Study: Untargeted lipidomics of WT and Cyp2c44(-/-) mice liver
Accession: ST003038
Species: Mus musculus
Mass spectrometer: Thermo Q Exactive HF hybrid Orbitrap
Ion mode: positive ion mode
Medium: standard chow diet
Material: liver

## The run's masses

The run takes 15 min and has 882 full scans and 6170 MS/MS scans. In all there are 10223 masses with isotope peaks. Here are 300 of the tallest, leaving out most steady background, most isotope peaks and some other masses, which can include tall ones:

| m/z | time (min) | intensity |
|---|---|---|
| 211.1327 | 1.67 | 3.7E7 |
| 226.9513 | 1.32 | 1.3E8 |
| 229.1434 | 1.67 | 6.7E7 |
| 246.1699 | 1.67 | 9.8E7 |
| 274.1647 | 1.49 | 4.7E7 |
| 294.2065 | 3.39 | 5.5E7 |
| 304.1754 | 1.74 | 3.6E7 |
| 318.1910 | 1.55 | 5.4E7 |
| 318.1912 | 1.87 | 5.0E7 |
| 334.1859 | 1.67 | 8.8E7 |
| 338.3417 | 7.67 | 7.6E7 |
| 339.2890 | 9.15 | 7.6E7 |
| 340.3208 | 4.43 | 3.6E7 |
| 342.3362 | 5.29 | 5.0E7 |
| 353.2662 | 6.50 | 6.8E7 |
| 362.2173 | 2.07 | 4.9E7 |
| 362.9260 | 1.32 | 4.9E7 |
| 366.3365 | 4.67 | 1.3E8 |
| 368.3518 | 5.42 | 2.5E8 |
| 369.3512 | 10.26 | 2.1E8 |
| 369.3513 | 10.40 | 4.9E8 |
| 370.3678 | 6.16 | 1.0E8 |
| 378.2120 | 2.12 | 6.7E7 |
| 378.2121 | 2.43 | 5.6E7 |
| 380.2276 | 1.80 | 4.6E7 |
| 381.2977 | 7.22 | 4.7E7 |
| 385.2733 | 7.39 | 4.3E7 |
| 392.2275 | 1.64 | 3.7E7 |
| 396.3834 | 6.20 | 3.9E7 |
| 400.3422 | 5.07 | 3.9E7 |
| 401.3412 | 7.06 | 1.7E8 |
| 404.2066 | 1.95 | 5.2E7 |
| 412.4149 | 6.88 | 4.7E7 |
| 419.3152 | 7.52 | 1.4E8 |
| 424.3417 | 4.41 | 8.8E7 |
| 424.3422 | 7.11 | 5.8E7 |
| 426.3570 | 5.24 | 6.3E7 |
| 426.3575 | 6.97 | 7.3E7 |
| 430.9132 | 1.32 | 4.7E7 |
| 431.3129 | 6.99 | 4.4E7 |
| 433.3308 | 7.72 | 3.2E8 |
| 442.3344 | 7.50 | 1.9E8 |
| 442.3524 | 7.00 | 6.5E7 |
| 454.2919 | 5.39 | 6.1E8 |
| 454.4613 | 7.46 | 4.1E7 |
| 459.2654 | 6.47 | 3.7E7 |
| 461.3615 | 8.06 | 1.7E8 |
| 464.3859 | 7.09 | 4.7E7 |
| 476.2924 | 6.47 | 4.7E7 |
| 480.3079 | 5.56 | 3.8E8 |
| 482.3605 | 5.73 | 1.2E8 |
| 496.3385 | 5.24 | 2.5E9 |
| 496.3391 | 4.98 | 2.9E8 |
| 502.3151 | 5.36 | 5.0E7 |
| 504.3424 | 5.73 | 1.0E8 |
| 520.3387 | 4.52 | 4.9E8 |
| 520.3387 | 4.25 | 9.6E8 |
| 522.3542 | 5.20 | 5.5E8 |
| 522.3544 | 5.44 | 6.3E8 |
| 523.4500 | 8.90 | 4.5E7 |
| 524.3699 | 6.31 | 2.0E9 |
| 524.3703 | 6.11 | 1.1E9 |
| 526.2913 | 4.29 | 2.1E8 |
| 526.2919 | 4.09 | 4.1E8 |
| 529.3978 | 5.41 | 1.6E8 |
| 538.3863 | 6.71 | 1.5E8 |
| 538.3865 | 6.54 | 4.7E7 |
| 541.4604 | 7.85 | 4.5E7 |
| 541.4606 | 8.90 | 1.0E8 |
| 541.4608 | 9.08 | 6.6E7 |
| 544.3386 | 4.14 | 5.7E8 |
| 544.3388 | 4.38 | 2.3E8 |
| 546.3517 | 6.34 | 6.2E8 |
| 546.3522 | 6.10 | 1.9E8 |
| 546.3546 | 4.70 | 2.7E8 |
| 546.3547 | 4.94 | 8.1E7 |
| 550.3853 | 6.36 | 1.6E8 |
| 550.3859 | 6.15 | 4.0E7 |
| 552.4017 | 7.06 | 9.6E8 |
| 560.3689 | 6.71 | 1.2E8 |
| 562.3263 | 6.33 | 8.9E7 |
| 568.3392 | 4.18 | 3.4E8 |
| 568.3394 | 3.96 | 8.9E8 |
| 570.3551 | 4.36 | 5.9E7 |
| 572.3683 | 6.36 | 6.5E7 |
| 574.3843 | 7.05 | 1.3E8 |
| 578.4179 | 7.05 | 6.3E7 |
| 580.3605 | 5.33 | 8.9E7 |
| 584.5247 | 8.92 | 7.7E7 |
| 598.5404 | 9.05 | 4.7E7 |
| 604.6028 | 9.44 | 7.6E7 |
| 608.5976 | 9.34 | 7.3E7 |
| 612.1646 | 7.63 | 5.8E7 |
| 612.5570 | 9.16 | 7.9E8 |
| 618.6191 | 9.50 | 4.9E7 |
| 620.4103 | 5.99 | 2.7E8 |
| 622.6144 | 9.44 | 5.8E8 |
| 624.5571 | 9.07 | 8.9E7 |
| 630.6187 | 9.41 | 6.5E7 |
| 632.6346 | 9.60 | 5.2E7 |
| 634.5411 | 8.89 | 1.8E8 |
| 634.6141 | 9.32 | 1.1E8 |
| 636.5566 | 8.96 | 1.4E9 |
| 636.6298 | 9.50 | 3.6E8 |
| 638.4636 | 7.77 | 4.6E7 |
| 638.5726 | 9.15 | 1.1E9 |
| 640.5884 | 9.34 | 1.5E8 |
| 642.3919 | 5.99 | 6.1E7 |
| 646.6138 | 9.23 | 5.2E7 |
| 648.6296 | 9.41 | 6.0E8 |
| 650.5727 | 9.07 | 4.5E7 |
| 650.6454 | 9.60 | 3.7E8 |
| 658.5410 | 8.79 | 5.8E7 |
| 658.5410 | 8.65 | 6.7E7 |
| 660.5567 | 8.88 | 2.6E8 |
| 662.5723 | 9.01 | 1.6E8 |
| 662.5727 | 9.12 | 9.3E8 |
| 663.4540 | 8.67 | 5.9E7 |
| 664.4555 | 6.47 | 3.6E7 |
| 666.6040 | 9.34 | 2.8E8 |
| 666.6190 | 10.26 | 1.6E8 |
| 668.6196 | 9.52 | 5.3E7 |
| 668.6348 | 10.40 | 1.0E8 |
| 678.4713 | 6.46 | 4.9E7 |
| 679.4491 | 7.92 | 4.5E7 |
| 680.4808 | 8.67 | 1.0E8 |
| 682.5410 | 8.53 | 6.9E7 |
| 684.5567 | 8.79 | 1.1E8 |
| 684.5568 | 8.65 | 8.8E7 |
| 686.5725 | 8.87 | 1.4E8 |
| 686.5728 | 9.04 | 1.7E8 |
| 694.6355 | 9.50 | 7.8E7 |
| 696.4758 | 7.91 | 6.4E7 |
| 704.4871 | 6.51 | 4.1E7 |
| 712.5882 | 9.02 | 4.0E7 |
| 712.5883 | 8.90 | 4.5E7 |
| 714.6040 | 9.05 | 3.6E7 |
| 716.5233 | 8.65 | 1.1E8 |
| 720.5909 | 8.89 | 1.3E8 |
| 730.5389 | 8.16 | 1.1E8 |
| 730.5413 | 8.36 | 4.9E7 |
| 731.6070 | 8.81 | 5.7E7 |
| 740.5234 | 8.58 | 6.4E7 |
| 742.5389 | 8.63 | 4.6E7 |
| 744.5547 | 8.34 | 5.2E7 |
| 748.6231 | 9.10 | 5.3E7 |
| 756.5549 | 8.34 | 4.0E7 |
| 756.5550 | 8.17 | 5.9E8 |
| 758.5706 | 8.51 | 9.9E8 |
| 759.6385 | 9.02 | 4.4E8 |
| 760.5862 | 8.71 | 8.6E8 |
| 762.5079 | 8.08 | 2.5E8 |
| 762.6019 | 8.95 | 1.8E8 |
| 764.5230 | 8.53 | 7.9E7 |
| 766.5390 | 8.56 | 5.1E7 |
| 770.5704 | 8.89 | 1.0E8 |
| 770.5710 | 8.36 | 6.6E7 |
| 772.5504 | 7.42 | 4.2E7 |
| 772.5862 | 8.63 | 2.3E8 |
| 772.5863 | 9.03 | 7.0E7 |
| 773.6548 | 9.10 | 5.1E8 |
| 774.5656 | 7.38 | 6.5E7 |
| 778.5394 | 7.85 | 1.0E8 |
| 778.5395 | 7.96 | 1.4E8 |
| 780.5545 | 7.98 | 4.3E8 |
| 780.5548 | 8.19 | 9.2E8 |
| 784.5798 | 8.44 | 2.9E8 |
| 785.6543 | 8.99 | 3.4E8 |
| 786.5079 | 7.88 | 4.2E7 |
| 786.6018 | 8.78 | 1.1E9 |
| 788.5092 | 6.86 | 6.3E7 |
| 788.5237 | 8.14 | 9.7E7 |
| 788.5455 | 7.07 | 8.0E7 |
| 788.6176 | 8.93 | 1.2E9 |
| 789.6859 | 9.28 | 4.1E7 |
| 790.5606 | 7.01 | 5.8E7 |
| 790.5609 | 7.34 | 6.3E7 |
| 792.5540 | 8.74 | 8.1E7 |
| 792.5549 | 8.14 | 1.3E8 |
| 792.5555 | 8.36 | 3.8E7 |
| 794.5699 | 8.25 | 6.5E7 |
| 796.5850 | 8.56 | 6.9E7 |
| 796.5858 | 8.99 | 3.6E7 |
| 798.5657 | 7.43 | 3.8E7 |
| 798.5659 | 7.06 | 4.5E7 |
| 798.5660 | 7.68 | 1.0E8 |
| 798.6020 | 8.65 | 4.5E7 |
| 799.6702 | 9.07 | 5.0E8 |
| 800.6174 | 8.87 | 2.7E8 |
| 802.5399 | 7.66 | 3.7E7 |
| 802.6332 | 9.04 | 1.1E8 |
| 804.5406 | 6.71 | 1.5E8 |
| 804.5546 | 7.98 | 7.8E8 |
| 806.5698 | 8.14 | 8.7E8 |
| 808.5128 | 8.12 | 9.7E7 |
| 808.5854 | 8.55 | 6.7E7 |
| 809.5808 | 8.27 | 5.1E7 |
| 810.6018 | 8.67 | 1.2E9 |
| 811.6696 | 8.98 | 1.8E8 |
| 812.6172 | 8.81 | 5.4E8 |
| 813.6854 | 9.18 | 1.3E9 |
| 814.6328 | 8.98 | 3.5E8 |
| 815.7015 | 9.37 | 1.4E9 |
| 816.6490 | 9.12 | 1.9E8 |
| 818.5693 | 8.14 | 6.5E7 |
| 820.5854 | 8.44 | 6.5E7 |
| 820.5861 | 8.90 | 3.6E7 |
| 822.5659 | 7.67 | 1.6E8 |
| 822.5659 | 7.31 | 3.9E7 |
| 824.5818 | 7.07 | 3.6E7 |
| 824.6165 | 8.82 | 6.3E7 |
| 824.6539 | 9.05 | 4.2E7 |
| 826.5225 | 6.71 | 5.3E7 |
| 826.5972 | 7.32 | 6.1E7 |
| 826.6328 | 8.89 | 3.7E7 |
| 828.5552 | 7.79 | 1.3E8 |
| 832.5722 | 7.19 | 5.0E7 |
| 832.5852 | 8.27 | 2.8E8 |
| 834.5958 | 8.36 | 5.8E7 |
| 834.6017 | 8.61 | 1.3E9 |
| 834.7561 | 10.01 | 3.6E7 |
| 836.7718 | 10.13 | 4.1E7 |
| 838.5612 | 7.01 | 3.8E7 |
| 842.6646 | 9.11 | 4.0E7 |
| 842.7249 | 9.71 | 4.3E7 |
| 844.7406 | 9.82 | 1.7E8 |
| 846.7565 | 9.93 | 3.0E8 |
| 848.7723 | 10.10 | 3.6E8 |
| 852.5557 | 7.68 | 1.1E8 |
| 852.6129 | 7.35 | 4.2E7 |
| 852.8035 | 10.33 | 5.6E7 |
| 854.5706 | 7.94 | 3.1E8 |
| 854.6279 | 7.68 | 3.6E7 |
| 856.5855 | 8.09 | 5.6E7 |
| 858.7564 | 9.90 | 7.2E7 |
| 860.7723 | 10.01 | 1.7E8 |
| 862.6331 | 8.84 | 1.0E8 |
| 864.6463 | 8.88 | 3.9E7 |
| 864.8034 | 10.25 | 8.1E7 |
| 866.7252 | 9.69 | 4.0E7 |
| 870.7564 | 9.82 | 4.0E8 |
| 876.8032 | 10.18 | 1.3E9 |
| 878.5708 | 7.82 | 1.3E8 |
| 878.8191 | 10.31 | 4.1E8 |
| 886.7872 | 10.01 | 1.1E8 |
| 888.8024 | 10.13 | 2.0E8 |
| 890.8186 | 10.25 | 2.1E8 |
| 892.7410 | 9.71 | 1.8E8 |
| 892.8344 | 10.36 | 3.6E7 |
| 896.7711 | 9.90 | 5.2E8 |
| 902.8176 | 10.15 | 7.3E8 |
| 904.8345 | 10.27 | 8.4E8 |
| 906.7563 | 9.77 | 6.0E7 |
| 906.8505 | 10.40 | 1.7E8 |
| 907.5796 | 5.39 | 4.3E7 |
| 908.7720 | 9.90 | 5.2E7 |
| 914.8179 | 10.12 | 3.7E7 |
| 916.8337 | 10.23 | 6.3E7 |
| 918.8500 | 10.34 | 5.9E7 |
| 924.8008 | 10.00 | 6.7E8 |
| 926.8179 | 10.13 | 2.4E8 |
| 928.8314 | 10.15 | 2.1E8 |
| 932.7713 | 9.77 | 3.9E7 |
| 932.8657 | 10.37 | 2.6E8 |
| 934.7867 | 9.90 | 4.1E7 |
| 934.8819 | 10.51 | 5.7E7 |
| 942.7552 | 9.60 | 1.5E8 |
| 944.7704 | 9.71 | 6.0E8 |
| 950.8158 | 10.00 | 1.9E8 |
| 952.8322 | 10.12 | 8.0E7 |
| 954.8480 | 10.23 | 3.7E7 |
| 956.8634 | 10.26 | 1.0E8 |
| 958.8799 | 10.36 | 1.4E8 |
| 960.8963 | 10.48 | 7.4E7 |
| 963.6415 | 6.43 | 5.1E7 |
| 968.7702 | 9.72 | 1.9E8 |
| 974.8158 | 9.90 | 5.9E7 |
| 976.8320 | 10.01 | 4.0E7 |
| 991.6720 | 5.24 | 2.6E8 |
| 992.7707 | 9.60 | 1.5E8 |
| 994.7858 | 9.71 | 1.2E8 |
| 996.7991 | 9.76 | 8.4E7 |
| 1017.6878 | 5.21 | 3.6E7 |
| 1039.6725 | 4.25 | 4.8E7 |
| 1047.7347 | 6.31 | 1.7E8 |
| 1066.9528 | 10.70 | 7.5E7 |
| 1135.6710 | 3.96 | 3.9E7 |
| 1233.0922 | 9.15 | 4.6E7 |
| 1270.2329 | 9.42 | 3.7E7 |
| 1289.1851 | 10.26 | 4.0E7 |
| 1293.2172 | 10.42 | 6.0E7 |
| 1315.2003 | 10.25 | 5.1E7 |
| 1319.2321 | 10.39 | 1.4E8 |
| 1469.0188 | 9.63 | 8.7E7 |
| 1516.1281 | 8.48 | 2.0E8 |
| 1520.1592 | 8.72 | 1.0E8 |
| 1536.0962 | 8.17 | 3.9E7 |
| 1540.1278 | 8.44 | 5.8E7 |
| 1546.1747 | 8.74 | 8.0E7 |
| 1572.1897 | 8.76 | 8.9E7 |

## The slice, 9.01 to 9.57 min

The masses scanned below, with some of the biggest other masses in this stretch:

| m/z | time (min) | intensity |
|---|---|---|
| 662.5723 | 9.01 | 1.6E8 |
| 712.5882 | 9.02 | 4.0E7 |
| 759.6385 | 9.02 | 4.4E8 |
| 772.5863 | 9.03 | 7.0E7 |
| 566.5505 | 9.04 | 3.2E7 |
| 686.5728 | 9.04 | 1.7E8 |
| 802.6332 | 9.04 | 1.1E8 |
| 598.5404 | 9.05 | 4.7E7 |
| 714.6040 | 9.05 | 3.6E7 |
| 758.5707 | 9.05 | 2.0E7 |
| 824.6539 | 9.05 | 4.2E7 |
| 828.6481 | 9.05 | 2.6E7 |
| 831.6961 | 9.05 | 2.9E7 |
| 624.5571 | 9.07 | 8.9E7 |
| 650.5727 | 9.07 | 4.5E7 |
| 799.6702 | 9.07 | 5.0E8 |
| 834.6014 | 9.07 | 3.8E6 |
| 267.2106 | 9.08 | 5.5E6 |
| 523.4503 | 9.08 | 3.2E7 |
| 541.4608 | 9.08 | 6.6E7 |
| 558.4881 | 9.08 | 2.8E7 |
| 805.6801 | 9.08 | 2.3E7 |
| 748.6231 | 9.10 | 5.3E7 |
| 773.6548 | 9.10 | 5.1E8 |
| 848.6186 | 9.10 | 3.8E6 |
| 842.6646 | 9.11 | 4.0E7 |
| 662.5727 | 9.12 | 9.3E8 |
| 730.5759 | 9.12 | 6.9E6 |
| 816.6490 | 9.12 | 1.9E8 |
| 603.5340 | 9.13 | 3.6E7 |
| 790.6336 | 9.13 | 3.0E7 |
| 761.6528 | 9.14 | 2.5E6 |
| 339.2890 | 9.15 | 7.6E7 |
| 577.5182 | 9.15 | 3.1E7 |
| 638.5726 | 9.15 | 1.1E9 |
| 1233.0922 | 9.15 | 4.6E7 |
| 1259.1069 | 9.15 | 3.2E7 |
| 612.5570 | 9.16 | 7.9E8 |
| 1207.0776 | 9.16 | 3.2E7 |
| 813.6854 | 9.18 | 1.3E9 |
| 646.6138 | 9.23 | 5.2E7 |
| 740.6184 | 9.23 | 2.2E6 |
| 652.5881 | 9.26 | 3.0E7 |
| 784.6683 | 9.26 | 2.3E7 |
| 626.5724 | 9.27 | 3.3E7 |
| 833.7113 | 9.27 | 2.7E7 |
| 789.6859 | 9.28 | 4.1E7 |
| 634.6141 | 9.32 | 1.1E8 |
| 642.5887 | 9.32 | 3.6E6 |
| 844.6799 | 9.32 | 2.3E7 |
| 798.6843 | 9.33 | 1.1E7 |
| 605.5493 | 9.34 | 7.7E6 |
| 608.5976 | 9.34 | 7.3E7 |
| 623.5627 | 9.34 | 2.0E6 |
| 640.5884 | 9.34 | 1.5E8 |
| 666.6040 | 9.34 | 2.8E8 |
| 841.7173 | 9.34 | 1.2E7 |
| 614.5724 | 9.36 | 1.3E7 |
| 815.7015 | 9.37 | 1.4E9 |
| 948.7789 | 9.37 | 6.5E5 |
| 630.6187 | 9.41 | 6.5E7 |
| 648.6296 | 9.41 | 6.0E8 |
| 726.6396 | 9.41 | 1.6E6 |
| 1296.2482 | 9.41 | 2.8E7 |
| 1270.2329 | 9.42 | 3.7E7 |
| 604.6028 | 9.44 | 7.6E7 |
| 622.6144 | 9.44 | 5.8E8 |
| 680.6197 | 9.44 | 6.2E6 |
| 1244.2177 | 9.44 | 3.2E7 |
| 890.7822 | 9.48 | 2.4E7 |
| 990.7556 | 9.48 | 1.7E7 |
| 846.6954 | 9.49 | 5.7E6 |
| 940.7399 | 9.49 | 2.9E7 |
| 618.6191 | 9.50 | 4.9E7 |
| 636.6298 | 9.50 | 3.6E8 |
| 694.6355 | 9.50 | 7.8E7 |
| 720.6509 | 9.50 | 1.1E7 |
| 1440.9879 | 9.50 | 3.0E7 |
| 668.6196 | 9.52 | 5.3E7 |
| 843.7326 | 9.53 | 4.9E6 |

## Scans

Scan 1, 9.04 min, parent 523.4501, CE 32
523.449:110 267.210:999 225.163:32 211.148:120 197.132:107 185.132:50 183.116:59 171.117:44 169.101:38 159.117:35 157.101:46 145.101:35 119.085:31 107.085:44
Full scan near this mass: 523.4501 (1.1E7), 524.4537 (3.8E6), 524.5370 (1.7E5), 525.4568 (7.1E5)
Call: Composition C36H59O2+; not identified further.
Annotated peaks: m/z 107.085 C8H11+; m/z 157.101 C12H13+; m/z 171.117 C13H15+; m/z 183.116 C14H15+; m/z 185.132 C14H17+; m/z 197.132 C15H17+; m/z 211.148 C16H19+; m/z 267.210 C20H27+; m/z 523.449 precursor
Candidates, with the chance of each: CCCCCCCCCCCCCCCC(=O)OCC=C(C)C=CC=C(C)C#CC1=C(C)CCCC1(C)C as [M+H]+ (in silico) (7%); CCCCCCCCCCCCCCCC(=O)OCC=C(C)C(O)C#CC(C)=CCC1=C(C)CCCC1(C)C as [M+H-H2O]+ (3%); something else (90%)

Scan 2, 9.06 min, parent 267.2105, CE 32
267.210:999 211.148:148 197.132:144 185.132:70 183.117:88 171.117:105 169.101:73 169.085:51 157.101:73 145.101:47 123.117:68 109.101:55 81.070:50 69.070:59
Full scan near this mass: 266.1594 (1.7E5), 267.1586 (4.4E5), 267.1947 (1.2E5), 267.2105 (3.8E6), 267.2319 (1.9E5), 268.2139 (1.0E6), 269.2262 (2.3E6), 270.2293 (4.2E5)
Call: Composition C20H27+; not identified further.
Annotated peaks: m/z 69.070 C5H9+; m/z 81.070 C6H9+; m/z 109.101 C8H13+; m/z 145.101 C11H13+; m/z 157.101 C12H13+; m/z 169.101 C13H13+ (C7H14 lost); m/z 171.117 C13H15+ (C7H12 lost); m/z 183.117 C14H15+ (C6H12 lost); m/z 185.132 C14H17+ (C6H10 lost); m/z 197.132 C15H17+ (C5H10 lost); m/z 211.148 C16H19+ (C4H8 lost); m/z 267.210 precursor

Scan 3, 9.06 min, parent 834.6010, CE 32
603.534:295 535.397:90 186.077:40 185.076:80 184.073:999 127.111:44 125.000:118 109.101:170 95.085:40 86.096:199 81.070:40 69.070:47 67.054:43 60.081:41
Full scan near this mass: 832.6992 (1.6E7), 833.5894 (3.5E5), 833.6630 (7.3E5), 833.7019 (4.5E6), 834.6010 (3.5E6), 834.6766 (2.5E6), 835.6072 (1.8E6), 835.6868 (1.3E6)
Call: C48H85NO8P+; most likely C48H84NO8P as [M+H]+. No structure assigned. Class: Glycerophospholipids.
Annotated peaks: m/z 60.081 C3H10N+; m/z 67.054 C5H7+; m/z 69.070 C5H9+; m/z 81.070 C6H9+; m/z 86.096 C5H12N+; m/z 109.101 C8H13+; m/z 125.000 C2H6O4P+; m/z 127.111 C8H15O+; m/z 184.073 C5H15NO4P+; m/z 603.534 C39H71O4+

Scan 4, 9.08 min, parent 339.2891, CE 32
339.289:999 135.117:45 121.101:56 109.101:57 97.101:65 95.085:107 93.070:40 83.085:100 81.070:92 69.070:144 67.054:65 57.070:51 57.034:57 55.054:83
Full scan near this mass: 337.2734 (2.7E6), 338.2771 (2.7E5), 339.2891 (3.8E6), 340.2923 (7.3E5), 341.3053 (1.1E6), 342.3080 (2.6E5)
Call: Composition C21H39O3+; not identified further. Class: Glycerolipids. Possibly formed in the source.
Annotated peaks: m/z 55.054 C4H7+; m/z 57.034 C3H5O+; m/z 57.070 C4H9+; m/z 67.054 C5H7+; m/z 69.070 C5H9+; m/z 81.070 C6H9+; m/z 83.085 C6H11+; m/z 93.070 C7H9+; m/z 95.085 C7H11+; m/z 97.101 C7H13+; m/z 109.101 C8H13+; m/z 135.117 C10H15+; m/z 339.289 precursor

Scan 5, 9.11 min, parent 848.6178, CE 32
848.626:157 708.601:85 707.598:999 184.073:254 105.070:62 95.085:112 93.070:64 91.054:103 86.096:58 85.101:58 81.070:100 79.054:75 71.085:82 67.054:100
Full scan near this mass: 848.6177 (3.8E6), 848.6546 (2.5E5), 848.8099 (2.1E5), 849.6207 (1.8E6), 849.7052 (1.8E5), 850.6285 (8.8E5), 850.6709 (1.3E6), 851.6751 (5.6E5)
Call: Composition C49H87NO8P+; not identified further. Class: Glycerophospholipids.
Annotated peaks: m/z 67.054 C5H7+; m/z 71.085 C5H11+; m/z 79.054 C6H7+; m/z 81.070 C6H9+; m/z 85.101 C6H13+; m/z 86.096 C5H12N+; m/z 91.054 C7H7+; m/z 93.070 C7H9+; m/z 95.085 C7H11+; m/z 105.070 C8H9+; m/z 184.073 C5H15NO4P+; m/z 707.598 C47H79O4+

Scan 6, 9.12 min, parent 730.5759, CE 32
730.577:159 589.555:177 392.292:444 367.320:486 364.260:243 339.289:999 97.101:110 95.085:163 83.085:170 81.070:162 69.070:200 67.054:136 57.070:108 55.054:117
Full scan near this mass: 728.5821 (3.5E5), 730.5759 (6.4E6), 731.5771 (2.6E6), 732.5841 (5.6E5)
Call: Likely the lipid PE O-36:2 (C41H80NO7P, [M+H]+). A better scan would help confirm this.
Annotated peaks: m/z 55.054 C4H7+; m/z 57.070 C4H9+; m/z 67.054 C5H7+; m/z 69.070 C5H9+; m/z 81.070 C6H9+; m/z 83.085 C6H11+; m/z 95.085 C7H11+; m/z 97.101 C7H13+; m/z 339.289 C21H39O3+; m/z 367.320 C23H43O3+; m/z 589.555 C39H73O3+; m/z 730.577 precursor

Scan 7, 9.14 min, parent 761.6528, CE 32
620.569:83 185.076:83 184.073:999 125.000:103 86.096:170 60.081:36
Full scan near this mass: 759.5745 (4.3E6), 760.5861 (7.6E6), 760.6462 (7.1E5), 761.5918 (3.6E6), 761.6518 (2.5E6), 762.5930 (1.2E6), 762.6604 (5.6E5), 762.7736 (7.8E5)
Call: C43H90N2O6P+; most likely C43H89N2O6P as [M+H]+. No structure assigned. The spectrum may be mixed.
Annotated peaks: m/z 86.096 C5H12N+; m/z 125.000 C2H6O4P+; m/z 184.073 C5H15NO4P+; m/z 620.569 C36H79NO4P+

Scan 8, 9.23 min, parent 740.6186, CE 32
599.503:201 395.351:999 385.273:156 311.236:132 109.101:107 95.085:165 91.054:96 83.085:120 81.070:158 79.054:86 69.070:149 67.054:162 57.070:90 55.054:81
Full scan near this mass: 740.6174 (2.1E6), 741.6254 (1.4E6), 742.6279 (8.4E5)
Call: Level 3: DG 22:1_22:6 | C47H78O5 | [M+NH4]+.
Annotated peaks: m/z 55.054 C4H7+; m/z 57.070 C4H9+; m/z 67.054 C5H7+; m/z 69.070 C5H9+; m/z 79.054 C6H7+; m/z 81.070 C6H9+; m/z 83.085 C6H11+; m/z 91.054 C7H7+; m/z 95.085 C7H11+; m/z 109.101 C8H13+; m/z 311.236 C22H31O+; m/z 385.273 C25H37O3+; m/z 395.351 C25H47O3+; m/z 599.503 C39H67O4+

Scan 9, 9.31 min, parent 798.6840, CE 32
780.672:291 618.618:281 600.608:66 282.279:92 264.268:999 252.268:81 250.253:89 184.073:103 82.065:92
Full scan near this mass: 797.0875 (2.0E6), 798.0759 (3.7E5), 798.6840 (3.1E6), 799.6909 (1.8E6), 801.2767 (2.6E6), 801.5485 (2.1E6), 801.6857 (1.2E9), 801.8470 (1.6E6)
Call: The fragments point to hexosylceramide: HexCer 18:1;O2/23:0, C47H91NO8, [M+H]+. Double-bond positions are not determined.
Annotated peaks: m/z 82.065 C5H8N+; m/z 250.253 C17H32N+; m/z 252.268 C17H34N+; m/z 264.268 C18H34N+; m/z 282.279 C18H36NO+; m/z 600.608 C41H78NO+; m/z 618.618 C41H80NO2+; m/z 780.672 C47H90NO7+ (H2O lost)

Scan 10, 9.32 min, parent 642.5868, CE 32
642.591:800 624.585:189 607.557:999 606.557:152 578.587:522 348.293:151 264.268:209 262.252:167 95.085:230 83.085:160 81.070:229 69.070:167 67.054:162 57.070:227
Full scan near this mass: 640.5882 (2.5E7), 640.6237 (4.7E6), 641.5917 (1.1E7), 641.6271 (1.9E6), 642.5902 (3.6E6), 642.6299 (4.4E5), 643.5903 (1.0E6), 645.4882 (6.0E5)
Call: Small ions: 95.085 C7H11+, 83.085 C6H11+, 81.070 C6H9+, 69.070 C5H9+, 67.054 C5H7+, 57.070 C4H9+.

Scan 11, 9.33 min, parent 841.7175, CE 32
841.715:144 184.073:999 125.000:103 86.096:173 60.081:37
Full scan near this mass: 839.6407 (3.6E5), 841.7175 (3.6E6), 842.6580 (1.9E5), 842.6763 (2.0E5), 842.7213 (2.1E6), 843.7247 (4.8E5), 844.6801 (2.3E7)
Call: SM 44:2;O2, C49H97N2O6P, [M+H]+; sphingomyelin by its class-specific fragments. Only the total of carbons and double bonds is known.
Annotated peaks: m/z 86.096 C5H12N+; m/z 125.000 C2H6O4P+; m/z 184.073 C5H15NO4P+; m/z 841.715 precursor

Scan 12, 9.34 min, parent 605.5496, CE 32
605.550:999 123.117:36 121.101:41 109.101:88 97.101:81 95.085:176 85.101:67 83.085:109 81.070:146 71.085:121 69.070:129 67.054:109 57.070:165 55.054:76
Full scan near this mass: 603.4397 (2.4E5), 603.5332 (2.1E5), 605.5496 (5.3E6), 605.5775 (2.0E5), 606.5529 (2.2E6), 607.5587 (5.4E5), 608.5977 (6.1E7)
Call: C39H73O4+; most likely C39H74O5 as [M+H-H2O]+. No structure assigned. Class: Glycerolipids.
Annotated peaks: m/z 55.054 C4H7+; m/z 57.070 C4H9+; m/z 67.054 C5H7+; m/z 69.070 C5H9+; m/z 71.085 C5H11+; m/z 81.070 C6H9+; m/z 83.085 C6H11+; m/z 85.101 C6H13+; m/z 95.085 C7H11+; m/z 97.101 C7H13+; m/z 109.101 C8H13+; m/z 605.550 precursor

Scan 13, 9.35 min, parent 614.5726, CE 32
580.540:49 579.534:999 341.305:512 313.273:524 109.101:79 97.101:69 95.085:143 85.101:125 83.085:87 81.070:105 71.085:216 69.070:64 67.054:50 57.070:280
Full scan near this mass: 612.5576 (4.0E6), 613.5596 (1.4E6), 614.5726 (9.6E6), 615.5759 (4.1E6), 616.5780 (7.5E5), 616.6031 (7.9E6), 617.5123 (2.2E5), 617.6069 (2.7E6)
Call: Fragments are those of a diacylglycerol. Mass fits DG 16:0_18:0, C37H72O5, as [M+NH4]+.
Annotated peaks: m/z 57.070 C4H9+; m/z 67.054 C5H7+; m/z 69.070 C5H9+; m/z 71.085 C5H11+; m/z 81.070 C6H9+; m/z 83.085 C6H11+; m/z 85.101 C6H13+; m/z 95.085 C7H11+; m/z 97.101 C7H13+; m/z 109.101 C8H13+; m/z 313.273 C19H37O3+; m/z 341.305 C21H41O3+; m/z 579.534 C37H71O4+ (H2O + NH3 lost)

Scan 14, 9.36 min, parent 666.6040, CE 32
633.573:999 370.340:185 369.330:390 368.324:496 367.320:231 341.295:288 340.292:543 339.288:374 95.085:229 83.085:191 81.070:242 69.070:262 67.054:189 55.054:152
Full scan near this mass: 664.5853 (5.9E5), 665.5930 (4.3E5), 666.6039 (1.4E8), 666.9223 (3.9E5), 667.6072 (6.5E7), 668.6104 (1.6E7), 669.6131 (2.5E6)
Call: Composition C41H80NO5+; not identified further.

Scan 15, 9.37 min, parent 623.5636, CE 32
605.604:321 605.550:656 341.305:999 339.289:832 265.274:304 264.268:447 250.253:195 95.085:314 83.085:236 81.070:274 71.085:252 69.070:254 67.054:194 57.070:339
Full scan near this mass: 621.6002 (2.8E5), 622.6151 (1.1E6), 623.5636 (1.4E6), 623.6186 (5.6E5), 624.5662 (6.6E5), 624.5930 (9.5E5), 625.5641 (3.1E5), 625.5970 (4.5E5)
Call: Best ion formula, uncertain: C39H75O5+.
Annotated peaks: m/z 57.070 C4H9+; m/z 67.054 C5H7+; m/z 69.070 C5H9+; m/z 71.085 C5H11+; m/z 81.070 C6H9+; m/z 83.085 C6H11+; m/z 95.085 C7H11+; m/z 339.289 C21H39O3+; m/z 341.305 C21H41O3+; m/z 605.550 C39H73O4+ (H2O lost)

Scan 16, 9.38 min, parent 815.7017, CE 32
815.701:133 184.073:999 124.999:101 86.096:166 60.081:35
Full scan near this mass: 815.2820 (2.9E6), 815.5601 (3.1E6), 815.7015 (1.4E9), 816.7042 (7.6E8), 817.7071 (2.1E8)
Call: Level 3: SM 42:1;O2 | C47H95N2O6P | [M+H]+.
Annotated peaks: m/z 86.096 C5H12N+; m/z 124.999 C2H6O4P+; m/z 184.073 C5H15NO4P+; m/z 815.701 precursor

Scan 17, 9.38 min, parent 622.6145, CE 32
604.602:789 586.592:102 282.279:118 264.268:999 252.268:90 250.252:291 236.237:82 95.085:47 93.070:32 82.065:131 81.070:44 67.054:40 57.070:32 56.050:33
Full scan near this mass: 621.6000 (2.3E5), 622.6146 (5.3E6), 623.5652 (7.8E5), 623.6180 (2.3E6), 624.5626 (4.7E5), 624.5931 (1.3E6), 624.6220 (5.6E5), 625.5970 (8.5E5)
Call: The fragments point to ceramide: Cer 18:1;O2/22:0, C40H79NO3, [M+H]+.
Annotated peaks: m/z 67.054 C5H7+; m/z 81.070 C6H9+; m/z 82.065 C5H8N+; m/z 95.085 C7H11+; m/z 236.237 C16H30N+; m/z 250.252 C17H32N+; m/z 252.268 C17H34N+; m/z 264.268 C18H34N+; m/z 282.279 C18H36NO+; m/z 586.592 C40H76NO+ (2 H2O lost); m/z 604.602 C40H78NO2+ (H2O lost)

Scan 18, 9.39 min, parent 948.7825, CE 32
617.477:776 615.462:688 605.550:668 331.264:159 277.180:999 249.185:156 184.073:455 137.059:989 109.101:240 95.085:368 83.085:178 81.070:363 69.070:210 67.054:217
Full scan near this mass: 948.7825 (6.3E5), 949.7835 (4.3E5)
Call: Small ions: 109.101 C8H13+, 95.085 C7H11+, 83.085 C6H11+, 81.070 C6H9+, 69.070 C5H9+, 67.054 C5H7+.

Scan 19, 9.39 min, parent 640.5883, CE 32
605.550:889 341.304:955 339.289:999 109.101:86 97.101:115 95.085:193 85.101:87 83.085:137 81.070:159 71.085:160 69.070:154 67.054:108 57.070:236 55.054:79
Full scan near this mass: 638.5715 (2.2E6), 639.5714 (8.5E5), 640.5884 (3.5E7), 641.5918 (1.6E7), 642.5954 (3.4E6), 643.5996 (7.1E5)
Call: Comes out with scan 12, and the two masses fit one molecule, C39H74O5, as [M+H-H2O]+ there and [M+NH4]+ here. The fragments point to diacylglycerol: DG 18:0_18:1, C39H74O5, [M+NH4]+.
Annotated peaks: m/z 55.054 C4H7+; m/z 57.070 C4H9+; m/z 67.054 C5H7+; m/z 69.070 C5H9+; m/z 71.085 C5H11+; m/z 81.070 C6H9+; m/z 83.085 C6H11+; m/z 85.101 C6H13+; m/z 95.085 C7H11+; m/z 97.101 C7H13+; m/z 109.101 C8H13+; m/z 339.289 C21H39O3+; m/z 341.304 C21H41O3+; m/z 605.550 C39H73O4+ (H2O + NH3 lost)

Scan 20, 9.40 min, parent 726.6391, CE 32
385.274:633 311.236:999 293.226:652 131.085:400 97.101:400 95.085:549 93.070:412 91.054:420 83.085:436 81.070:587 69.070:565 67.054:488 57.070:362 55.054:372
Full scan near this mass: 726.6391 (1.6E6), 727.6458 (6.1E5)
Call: C47H84NO4+; most likely C47H80O4 as [M+NH4]+. No structure assigned.
Annotated peaks: m/z 55.054 C4H7+; m/z 57.070 C4H9+; m/z 67.054 C5H7+; m/z 69.070 C5H9+; m/z 81.070 C6H9+; m/z 83.085 C6H11+; m/z 91.054 C7H7+; m/z 93.070 C7H9+; m/z 95.085 C7H11+; m/z 97.101 C7H13+; m/z 131.085 C10H11+; m/z 293.226 C22H29+; m/z 311.236 C22H31O+; m/z 385.274 C25H37O3+

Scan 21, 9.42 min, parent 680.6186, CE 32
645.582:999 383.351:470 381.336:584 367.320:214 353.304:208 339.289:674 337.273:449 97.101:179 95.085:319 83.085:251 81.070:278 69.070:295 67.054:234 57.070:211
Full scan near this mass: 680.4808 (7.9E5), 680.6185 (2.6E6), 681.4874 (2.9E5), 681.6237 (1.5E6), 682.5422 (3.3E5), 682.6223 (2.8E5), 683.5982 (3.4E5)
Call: Level 3: DG 39:2 | C42H78O5 | [M+NH4]+.
Annotated peaks: m/z 57.070 C4H9+; m/z 67.054 C5H7+; m/z 69.070 C5H9+; m/z 81.070 C6H9+; m/z 83.085 C6H11+; m/z 95.085 C7H11+; m/z 97.101 C7H13+; m/z 337.273 C21H37O3+; m/z 339.289 C21H39O3+; m/z 353.304 C22H41O3+; m/z 367.320 C23H43O3+; m/z 381.336 C24H45O3+; m/z 383.351 C24H47O3+; m/z 645.582 C42H77O4+ (H2O + NH3 lost)

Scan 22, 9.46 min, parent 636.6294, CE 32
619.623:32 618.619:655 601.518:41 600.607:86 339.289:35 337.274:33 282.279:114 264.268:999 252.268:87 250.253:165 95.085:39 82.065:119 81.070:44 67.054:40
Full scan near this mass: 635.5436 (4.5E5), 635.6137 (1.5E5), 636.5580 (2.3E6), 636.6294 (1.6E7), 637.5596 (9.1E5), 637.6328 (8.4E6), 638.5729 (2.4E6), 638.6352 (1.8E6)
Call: Lipid: Cer 18:1;O2/23:0 (C41H81NO3, [M+H]+).
Annotated peaks: m/z 81.070 C6H9+; m/z 82.065 C5H8N+; m/z 250.253 C17H32N+; m/z 252.268 C17H34N+; m/z 264.268 C18H34N+; m/z 282.279 C18H36NO+; m/z 600.607 C41H78NO+ (2 H2O lost); m/z 618.619 C41H80NO2+ (H2O lost)

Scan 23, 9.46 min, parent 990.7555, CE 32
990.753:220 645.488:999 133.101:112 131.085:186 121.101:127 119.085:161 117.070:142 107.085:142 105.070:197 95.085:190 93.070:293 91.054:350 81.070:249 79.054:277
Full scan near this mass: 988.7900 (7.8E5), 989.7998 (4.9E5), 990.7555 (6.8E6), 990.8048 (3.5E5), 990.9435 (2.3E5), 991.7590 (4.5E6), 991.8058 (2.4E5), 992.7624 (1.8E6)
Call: C65H100NO6+; most likely C65H96O6 as [M+NH4]+. No structure assigned. Class: Glycerolipids.
Annotated peaks: m/z 79.054 C6H7+; m/z 81.070 C6H9+; m/z 91.054 C7H7+; m/z 93.070 C7H9+; m/z 95.085 C7H11+; m/z 105.070 C8H9+; m/z 107.085 C8H11+; m/z 117.070 C9H9+; m/z 119.085 C9H11+; m/z 131.085 C10H11+; m/z 133.101 C10H13+; m/z 645.488 C43H65O4+; m/z 990.753 precursor

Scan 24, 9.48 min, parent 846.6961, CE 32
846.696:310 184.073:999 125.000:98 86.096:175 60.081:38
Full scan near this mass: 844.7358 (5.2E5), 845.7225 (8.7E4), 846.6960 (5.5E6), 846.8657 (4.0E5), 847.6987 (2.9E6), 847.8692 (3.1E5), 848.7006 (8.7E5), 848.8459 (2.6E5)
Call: [M+H]+ of PC 40:0, C48H96NO8P (rule-based lipid annotation).
Annotated peaks: m/z 86.096 C5H12N+; m/z 125.000 C2H6O4P+; m/z 184.073 C5H15NO4P+; m/z 846.696 precursor

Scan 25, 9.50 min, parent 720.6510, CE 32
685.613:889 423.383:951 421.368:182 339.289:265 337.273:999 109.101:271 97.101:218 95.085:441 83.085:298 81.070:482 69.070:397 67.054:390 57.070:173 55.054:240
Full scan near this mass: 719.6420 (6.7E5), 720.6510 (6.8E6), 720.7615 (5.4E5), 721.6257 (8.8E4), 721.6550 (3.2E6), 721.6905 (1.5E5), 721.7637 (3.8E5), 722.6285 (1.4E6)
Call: Level 3: DG 18:2_24:1 | C45H82O5 | [M+NH4]+.
Annotated peaks: m/z 55.054 C4H7+; m/z 57.070 C4H9+; m/z 67.054 C5H7+; m/z 69.070 C5H9+; m/z 81.070 C6H9+; m/z 83.085 C6H11+; m/z 95.085 C7H11+; m/z 97.101 C7H13+; m/z 109.101 C8H13+; m/z 337.273 C21H37O3+; m/z 339.289 C21H39O3+; m/z 421.368 C27H49O3+; m/z 423.383 C27H51O3+; m/z 685.613 C45H81O4+ (H2O + NH3 lost)

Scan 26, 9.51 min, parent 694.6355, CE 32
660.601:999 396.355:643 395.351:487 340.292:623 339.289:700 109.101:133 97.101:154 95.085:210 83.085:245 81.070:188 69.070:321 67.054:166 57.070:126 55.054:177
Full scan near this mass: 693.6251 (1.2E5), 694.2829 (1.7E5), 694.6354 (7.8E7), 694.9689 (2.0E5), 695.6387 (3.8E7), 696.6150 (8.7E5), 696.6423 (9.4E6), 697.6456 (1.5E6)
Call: diacylglycerol; DG 18:1_22:1; C43H80O5; [M+NH4]+.
Annotated peaks: m/z 55.054 C4H7+; m/z 57.070 C4H9+; m/z 67.054 C5H7+; m/z 69.070 C5H9+; m/z 81.070 C6H9+; m/z 83.085 C6H11+; m/z 95.085 C7H11+; m/z 97.101 C7H13+; m/z 109.101 C8H13+; m/z 339.289 C21H39O3+; m/z 395.351 C25H47O3+; m/z 660.601 C43H80O4+•

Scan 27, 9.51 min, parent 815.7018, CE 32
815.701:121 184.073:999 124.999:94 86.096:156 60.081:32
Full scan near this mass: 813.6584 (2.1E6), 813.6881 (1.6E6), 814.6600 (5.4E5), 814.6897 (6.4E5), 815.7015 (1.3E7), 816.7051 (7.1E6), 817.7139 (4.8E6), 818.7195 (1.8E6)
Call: sphingomyelin; SM 42:1;O2; C47H95N2O6P; [M+H]+. Sum composition; the individual chains are not resolved.
Annotated peaks: m/z 86.096 C5H12N+; m/z 124.999 C2H6O4P+; m/z 184.073 C5H15NO4P+; m/z 815.701 precursor

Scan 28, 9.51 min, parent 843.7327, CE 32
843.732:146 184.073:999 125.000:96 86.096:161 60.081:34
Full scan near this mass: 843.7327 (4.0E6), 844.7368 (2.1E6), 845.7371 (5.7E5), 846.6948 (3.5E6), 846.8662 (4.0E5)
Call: Fragments are those of a sphingomyelin. Mass fits SM 44:1;O2, C49H99N2O6P, as [M+H]+.
Annotated peaks: m/z 86.096 C5H12N+; m/z 125.000 C2H6O4P+; m/z 184.073 C5H15NO4P+; m/z 843.732 precursor

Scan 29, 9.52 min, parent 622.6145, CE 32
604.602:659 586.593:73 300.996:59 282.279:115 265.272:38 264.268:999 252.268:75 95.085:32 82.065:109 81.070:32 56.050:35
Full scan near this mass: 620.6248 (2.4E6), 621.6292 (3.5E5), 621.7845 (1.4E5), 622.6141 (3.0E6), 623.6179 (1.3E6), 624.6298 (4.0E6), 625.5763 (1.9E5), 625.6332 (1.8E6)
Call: Cer 18:1;O2/22:0, C40H79NO3, [M+H]+; ceramide by its class-specific fragments.
Annotated peaks: m/z 82.065 C5H8N+; m/z 252.268 C17H34N+; m/z 264.268 C18H34N+; m/z 282.279 C18H36NO+; m/z 586.593 C40H76NO+ (2 H2O lost); m/z 604.602 C40H78NO2+ (H2O lost)

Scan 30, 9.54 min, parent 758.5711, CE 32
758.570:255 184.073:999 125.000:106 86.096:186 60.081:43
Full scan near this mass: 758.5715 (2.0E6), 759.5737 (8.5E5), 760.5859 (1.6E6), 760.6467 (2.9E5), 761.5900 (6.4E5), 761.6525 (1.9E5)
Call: PC 34:2, C42H80NO8P, [M+H]+; phosphatidylcholine by its class-specific fragments. Sum composition; the individual chains are not resolved.
Annotated peaks: m/z 60.081 C3H10N+; m/z 86.096 C5H12N+; m/z 125.000 C2H6O4P+; m/z 184.073 C5H15NO4P+; m/z 758.570 precursor

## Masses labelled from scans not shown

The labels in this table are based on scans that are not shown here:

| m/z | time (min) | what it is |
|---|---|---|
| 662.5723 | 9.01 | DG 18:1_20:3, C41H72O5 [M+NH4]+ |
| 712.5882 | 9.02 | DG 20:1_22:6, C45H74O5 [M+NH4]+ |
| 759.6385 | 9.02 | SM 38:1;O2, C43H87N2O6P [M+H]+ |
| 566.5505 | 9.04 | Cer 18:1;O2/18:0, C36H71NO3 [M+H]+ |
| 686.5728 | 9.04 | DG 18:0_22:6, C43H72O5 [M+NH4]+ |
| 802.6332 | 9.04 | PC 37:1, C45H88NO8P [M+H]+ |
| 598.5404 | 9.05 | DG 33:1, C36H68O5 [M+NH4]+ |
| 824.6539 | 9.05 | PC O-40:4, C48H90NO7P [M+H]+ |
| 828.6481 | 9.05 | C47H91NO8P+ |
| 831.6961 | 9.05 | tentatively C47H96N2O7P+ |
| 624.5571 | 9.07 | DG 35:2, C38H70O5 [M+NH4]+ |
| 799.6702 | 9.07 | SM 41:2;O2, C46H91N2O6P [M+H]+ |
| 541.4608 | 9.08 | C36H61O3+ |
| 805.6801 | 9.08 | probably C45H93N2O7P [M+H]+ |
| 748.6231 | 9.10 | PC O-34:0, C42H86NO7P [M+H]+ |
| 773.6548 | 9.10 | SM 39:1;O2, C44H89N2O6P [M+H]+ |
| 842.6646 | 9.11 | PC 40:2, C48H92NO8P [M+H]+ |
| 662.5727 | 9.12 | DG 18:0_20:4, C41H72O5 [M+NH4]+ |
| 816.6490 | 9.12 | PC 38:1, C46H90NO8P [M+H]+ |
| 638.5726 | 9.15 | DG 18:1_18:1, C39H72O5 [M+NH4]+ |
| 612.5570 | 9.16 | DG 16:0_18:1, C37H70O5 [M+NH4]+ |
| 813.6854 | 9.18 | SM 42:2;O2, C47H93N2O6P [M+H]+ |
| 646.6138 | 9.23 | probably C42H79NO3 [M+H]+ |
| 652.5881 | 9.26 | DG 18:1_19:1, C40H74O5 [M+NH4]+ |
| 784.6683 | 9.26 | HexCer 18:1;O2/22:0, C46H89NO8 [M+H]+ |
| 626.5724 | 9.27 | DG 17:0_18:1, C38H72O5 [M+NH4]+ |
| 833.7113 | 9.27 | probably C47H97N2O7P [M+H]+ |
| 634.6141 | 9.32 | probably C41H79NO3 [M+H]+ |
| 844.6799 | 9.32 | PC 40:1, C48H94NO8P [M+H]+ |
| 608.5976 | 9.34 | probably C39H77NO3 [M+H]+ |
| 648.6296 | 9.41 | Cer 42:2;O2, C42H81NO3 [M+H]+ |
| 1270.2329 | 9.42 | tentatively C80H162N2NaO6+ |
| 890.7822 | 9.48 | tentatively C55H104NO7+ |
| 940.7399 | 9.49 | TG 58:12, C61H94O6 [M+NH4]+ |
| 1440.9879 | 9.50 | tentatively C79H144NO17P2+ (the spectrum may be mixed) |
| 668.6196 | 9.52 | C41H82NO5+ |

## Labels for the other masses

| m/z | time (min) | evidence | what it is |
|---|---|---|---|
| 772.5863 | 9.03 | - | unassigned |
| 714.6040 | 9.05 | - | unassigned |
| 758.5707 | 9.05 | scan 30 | PC 34:2, C42H80NO8P [M+H]+ |
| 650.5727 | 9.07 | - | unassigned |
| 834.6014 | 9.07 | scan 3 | probably C48H84NO8P [M+H]+ |
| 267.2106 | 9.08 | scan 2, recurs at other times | C20H27+ (perhaps background, or a peak's tail) |
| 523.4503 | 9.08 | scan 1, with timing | probably [M+H-H2O]+ of the molecule that gives 541.4608 (C36H60O3) |
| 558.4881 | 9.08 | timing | probably [M+NH4]+ of the molecule that gives 541.4608 (C36H60O3) |
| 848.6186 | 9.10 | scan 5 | C49H87NO8P+ |
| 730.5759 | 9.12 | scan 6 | likely PE O-36:2, C41H80NO7P [M+H]+ |
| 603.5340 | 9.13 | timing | probably [M+H-H2O]+ of the molecule that gives 638.5726 (DG 18:1_18:1) |
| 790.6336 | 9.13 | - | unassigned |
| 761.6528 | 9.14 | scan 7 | probably C43H89N2O6P [M+H]+ (the spectrum may be mixed) |
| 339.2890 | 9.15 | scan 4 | C21H39O3+ |
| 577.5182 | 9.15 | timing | probably [M+H-H2O]+ of the molecule that gives 612.5570 (DG 16:0_18:1) |
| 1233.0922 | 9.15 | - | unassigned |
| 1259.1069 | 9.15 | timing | probably [2M+NH4]+ of the molecule that gives 638.5726 (DG 18:1_18:1) |
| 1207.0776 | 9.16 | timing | probably [2M+NH4]+ of the molecule that gives 612.5570 (DG 16:0_18:1) |
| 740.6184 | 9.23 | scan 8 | DG 22:1_22:6, C47H78O5 [M+NH4]+ |
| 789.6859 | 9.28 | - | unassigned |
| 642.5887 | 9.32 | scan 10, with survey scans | probably an isotope peak of 640.5884 |
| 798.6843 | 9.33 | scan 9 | HexCer 18:1;O2/23:0, C47H91NO8 [M+H]+ |
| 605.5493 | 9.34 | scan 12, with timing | probably [M+H-H2O]+ of the molecule that gives 640.5884 (DG 18:0_18:1) |
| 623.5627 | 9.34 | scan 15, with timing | probably [M+H]+ of the molecule that gives 640.5884 (DG 18:0_18:1) |
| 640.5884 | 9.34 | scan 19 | DG 18:0_18:1, C39H74O5 [M+NH4]+ |
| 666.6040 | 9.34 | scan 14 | probably C41H80NO5+ |
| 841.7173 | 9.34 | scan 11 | SM 44:2;O2, C49H97N2O6P [M+H]+ |
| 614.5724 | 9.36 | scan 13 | DG 16:0_18:0, C37H72O5 [M+NH4]+ |
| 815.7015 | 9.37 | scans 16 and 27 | SM 42:1;O2, C47H95N2O6P [M+H]+ |
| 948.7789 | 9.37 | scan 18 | unassigned |
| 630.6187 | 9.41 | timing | probably [M+H-H2O]+ of the molecule that gives 648.6296 (Cer 42:2;O2) |
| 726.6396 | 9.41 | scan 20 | probably C47H80O4 [M+NH4]+ |
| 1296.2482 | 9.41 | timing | probably [2M+H]+ of the molecule that gives 648.6296 (Cer 42:2;O2) |
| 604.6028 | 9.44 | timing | probably [M+H-H2O]+ of the molecule that gives 622.6144 (Cer 18:1;O2/22:0) |
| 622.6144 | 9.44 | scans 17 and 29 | Cer 18:1;O2/22:0, C40H79NO3 [M+H]+ |
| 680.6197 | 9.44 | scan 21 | DG 39:2, C42H78O5 [M+NH4]+ |
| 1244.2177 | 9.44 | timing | probably [2M+H]+ of the molecule that gives 622.6144 (Cer 18:1;O2/22:0) |
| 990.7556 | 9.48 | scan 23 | probably C65H96O6 [M+NH4]+ |
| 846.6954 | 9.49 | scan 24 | PC 40:0, C48H96NO8P [M+H]+ |
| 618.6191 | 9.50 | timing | probably [M+H-H2O]+ of the molecule that gives 636.6298 (Cer 18:1;O2/23:0) |
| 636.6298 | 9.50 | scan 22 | Cer 18:1;O2/23:0, C41H81NO3 [M+H]+ |
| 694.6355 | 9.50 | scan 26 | DG 18:1_22:1, C43H80O5 [M+NH4]+ |
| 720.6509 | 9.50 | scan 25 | DG 18:2_24:1, C45H82O5 [M+NH4]+ |
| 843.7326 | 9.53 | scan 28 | SM 44:1;O2, C49H99N2O6P [M+H]+ |

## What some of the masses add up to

- At 9.08 min, 3 masses probably come from one molecule, C36H60O3: 541.4608 [M+H]+, 558.4881 [M+NH4]+ and 523.4503 [M+H-H2O]+.
- At 9.15 min, 3 masses probably come from one molecule, DG 18:1_18:1 (C39H72O5): 638.5726 [M+NH4]+, 603.5340 [M+H-H2O]+ and 1259.1069 [2M+NH4]+.
- At 9.16 min, 3 masses probably come from one molecule, DG 16:0_18:1 (C37H70O5): 612.5570 [M+NH4]+, 577.5182 [M+H-H2O]+ and 1207.0776 [2M+NH4]+.
- At 9.34 min, 3 masses probably come from one molecule, DG 18:0_18:1 (C39H74O5): 640.5884 [M+NH4]+, 623.5627 [M+H]+ and 605.5493 [M+H-H2O]+.
- At 9.41 min, 3 masses probably come from one molecule, Cer 42:2;O2 (C42H81NO3): 648.6296 [M+H]+, 630.6187 [M+H-H2O]+ and 1296.2482 [2M+H]+.
- At 9.44 min, 3 masses probably come from one molecule, Cer 18:1;O2/22:0 (C40H79NO3): 622.6144 [M+H]+, 604.6028 [M+H-H2O]+ and 1244.2177 [2M+H]+.
- At 9.50 min, 2 masses probably come from one molecule, Cer 18:1;O2/23:0 (C41H81NO3): 636.6298 [M+H]+ and 618.6191 [M+H-H2O]+.